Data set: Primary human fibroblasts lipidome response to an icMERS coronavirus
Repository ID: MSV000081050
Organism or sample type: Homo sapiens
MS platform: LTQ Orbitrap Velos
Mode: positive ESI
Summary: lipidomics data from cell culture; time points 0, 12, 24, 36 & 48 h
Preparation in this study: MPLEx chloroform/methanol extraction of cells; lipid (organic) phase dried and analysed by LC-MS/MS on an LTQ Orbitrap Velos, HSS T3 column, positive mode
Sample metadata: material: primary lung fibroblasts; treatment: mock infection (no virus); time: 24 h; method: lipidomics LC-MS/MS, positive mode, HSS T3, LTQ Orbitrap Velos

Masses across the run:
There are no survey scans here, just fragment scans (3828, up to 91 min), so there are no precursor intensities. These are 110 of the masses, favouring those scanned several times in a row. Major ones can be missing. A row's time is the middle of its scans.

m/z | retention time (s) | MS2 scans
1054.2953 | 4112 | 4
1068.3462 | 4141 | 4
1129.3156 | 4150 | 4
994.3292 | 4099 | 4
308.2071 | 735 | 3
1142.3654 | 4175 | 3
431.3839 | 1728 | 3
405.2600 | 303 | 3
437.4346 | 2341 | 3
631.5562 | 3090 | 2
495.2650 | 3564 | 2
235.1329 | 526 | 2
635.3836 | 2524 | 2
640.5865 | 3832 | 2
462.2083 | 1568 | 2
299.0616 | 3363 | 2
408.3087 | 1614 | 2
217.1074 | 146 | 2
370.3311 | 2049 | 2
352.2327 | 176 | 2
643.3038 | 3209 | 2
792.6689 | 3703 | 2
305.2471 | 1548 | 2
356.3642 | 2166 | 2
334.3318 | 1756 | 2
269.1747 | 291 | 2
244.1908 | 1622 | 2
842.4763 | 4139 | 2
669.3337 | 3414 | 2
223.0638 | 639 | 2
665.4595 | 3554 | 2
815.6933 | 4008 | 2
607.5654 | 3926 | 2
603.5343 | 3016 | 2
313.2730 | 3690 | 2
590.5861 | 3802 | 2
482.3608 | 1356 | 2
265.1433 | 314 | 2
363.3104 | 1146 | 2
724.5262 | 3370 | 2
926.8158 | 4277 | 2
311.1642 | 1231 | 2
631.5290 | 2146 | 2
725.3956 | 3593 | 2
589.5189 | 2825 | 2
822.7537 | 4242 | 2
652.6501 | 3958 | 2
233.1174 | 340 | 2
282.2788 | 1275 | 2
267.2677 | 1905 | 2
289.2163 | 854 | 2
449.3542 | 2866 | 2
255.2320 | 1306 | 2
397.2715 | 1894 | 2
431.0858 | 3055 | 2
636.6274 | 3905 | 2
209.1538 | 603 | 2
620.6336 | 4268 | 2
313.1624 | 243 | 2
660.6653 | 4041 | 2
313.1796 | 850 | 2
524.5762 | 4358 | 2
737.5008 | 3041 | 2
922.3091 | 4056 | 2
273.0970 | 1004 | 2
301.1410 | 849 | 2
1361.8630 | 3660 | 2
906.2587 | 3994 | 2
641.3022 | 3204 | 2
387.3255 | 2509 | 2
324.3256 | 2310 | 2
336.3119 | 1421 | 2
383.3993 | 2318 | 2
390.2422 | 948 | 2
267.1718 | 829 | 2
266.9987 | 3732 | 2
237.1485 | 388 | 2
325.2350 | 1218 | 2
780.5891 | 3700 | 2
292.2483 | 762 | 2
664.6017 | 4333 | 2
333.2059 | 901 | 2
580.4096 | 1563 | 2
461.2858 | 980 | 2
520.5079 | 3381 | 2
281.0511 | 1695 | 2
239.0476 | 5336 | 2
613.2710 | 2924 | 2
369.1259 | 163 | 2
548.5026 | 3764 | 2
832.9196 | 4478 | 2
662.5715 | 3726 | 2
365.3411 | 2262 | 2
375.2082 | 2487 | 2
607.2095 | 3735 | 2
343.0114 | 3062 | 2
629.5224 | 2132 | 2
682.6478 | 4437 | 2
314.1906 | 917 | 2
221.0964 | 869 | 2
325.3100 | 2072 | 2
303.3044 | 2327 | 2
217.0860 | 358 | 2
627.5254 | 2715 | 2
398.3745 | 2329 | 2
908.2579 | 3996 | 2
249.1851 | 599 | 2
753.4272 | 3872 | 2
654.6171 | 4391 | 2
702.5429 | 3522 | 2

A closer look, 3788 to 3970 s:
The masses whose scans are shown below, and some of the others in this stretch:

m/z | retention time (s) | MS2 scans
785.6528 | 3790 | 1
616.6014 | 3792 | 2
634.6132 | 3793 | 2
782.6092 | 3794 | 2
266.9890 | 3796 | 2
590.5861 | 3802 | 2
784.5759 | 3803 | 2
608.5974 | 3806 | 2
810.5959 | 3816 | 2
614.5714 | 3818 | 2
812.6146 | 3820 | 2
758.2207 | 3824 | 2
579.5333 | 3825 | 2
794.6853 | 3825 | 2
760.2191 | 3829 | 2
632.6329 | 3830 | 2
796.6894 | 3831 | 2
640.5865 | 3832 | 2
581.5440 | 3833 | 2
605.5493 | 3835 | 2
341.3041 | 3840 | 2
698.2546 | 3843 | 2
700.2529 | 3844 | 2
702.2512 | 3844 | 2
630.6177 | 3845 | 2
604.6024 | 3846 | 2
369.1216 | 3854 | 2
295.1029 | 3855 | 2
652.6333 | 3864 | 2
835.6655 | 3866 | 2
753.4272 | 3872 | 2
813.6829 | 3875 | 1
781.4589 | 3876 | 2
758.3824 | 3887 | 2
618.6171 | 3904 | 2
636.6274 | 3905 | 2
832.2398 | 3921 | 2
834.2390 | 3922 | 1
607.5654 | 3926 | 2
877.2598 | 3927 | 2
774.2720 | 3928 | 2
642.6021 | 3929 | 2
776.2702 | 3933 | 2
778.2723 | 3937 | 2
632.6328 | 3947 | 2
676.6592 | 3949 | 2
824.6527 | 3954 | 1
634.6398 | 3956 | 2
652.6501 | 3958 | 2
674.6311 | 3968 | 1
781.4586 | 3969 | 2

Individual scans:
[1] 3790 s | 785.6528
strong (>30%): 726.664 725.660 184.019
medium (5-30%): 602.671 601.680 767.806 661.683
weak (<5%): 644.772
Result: Ion formula probably C45H90N2O6P+. This scan alone may not settle the call.

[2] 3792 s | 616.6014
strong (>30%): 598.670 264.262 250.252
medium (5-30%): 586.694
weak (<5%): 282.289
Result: Ion formula probably C41H78NO2+. Some main peaks are unassigned, so the spectrum may be mixed.

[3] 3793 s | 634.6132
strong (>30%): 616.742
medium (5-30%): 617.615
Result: Ion formula probably C41H80NO3+. Some main peaks are unassigned, so the spectrum may be mixed.

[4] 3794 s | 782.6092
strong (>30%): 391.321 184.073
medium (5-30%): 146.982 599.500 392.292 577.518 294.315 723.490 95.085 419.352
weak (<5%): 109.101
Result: Ion formula probably C45H85NO7P+.
Annotated peaks:
- 95.085 = C7H11+
- 109.101 = C8H13+
- 184.073 = C5H15NO4P+
- 294.315 = C20H40N+
- 391.321 = C25H43O3+
- 392.292 = C20H43NO4P+
- 419.352 = C27H47O3+
- 577.518 = C37H69O4+
- 599.500 = C39H67O4+

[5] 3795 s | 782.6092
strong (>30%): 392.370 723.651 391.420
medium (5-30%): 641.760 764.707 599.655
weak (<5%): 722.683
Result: Ion formula probably C45H85NO7P+. This scan alone may not settle the call. Some main peaks are unassigned, so the spectrum may be mixed.

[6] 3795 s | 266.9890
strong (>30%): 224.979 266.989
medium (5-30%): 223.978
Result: Reads as inorganic or metal-containing ion.

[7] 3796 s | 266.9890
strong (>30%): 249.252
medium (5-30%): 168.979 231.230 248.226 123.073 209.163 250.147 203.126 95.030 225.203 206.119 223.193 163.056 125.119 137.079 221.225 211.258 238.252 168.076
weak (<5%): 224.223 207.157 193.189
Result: Reads as inorganic or metal-containing ion. This scan alone may not settle the call.

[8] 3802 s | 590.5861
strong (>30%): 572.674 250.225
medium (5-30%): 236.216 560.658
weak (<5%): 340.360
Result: The ion is C39H76NO2+. This scan alone may not settle the call. Some main peaks are unassigned, so the spectrum may be mixed.

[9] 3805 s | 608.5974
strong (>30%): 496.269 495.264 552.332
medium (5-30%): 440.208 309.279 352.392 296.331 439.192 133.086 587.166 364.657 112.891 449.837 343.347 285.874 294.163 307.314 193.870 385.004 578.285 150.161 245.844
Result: Ion formula probably C39H78NO3+.

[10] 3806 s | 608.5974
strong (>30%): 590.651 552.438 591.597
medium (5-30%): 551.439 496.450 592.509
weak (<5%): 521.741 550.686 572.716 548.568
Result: The ion is C39H78NO3+. This scan alone may not settle the call.

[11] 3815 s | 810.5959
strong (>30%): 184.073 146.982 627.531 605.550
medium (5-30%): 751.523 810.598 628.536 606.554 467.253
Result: C46H85NO8P+; most likely C46H84NO8P as [M+H]+. No structure assigned. This scan alone may not settle the call.
Annotated peaks:
- 184.073 = C5H15NO4P+
- 467.253 = C25H40O6P+
- 605.550 = C39H73O4+
- 627.531 = C41H71O4+
- 751.523 = C43H76O8P+
- 810.598 = precursor

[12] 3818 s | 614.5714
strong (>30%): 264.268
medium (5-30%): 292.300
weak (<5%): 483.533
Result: The ion is C37H76NO5+. Likely class: Glycerolipids. This scan alone may not settle the call.
Annotated peaks:
- 264.268 = C18H34N+
- 292.300 = C20H38N+

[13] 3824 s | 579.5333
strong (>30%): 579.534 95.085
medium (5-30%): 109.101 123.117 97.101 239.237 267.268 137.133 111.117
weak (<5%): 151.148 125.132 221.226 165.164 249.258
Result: Ion formula probably C37H71O4+.
Annotated peaks:
- 95.085 = C7H11+
- 97.101 = C7H13+
- 109.101 = C8H13+
- 111.117 = C8H15+
- 123.117 = C9H15+
- 125.132 = C9H17+
- 137.133 = C10H17+
- 151.148 = C11H19+
- 165.164 = C12H21+
- 221.226 = C16H29+
- 239.237 = C16H31O+
- 249.258 = C18H33+
- 267.268 = C18H35O+
- 579.534 = precursor

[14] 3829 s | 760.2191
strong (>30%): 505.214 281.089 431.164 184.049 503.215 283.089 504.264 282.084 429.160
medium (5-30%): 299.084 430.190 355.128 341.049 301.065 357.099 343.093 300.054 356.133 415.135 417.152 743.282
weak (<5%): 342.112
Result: Reads as siloxane background ion. This scan alone may not settle the call.

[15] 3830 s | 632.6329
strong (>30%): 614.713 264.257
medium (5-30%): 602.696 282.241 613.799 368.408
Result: Reads as inorganic or metal-containing ion.

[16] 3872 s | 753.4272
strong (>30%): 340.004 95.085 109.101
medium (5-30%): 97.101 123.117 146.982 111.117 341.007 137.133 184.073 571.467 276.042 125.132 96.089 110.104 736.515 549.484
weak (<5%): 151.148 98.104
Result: Small ions: 137.133 C10H17+, 125.132 C9H17+, 123.117 C9H15+, 111.117 C8H15+, 109.101 C8H13+, 97.101 C7H13+, 95.085 C7H11+. No formula scored well. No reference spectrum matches.

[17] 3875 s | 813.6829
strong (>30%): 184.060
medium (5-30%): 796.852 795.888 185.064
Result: The ion is C47H94N2O6P+. This ion alone may not settle the call.

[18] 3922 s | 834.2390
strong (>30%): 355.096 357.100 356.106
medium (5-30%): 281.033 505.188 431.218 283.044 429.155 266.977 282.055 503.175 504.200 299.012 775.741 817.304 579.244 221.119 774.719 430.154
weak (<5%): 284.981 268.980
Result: Reads as siloxane background ion. This scan alone may not settle the call.

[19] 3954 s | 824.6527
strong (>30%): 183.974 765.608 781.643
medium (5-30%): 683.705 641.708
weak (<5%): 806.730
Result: Ion formula probably C48H91NO7P+. Some main peaks are unassigned, so the spectrum may be mixed.

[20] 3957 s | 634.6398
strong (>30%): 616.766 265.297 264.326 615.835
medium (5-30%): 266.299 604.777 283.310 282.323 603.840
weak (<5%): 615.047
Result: Reads as inorganic or metal-containing ion. This scan alone may not settle the call.

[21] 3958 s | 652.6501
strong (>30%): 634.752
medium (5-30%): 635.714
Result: Ion formula probably C42H84NO3+. The selected precursor is its M+2 isotope peak.

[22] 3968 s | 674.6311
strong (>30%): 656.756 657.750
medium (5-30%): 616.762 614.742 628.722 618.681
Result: Reads as inorganic or metal-containing ion.

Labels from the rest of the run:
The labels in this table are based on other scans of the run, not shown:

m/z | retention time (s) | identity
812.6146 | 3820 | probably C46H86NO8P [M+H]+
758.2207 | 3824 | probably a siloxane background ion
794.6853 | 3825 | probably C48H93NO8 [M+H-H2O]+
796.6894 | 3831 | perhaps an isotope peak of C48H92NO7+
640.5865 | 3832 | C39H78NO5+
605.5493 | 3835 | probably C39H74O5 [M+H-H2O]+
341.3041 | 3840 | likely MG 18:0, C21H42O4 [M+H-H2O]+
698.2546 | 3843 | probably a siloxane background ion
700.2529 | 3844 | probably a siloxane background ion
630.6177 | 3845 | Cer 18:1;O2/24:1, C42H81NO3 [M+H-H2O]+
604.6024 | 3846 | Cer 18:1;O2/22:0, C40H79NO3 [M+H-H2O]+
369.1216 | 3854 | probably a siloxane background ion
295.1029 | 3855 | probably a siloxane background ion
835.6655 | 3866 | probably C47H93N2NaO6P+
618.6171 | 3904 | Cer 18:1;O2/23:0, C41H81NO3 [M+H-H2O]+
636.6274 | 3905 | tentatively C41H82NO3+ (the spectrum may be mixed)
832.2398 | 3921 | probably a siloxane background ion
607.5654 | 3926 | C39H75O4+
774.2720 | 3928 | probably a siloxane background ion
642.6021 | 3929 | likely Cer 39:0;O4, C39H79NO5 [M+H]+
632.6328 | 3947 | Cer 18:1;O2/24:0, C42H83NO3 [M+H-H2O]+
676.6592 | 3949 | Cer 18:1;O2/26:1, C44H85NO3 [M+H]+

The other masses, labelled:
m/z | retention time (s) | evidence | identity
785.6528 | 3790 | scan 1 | tentatively C45H90N2O6P+
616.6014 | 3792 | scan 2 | tentatively C41H78NO2+ (the spectrum may be mixed)
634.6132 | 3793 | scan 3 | tentatively C41H80NO3+ (the spectrum may be mixed)
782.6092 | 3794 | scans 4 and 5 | tentatively C45H85NO7P+
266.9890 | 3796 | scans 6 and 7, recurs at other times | probably an inorganic or metal-containing ion (perhaps background, or a peak's tail)
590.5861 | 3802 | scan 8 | probably C39H76NO2+ (the spectrum may be mixed)
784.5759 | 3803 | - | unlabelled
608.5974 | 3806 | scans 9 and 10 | tentatively C39H78NO3+
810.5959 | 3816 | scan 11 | probably C46H84NO8P [M+H]+
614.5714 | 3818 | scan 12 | probably C37H76NO5+
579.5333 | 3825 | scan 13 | tentatively C37H71O4+
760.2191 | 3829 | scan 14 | probably a siloxane background ion
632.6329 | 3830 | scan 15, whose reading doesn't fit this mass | unlabelled
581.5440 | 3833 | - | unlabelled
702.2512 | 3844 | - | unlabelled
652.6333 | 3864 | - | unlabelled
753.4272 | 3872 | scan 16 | unlabelled
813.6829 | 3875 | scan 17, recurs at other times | probably C47H94N2O6P+ (perhaps background, or a peak's tail)
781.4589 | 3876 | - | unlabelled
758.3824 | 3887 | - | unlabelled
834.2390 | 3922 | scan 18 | probably a siloxane background ion
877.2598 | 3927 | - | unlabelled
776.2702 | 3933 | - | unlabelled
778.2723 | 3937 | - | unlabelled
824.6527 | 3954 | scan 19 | tentatively C48H91NO7P+ (the spectrum may be mixed)
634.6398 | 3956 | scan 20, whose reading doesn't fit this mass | unlabelled
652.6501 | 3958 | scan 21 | perhaps an isotope peak of C42H84NO3+
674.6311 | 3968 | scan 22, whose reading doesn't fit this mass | unlabelled
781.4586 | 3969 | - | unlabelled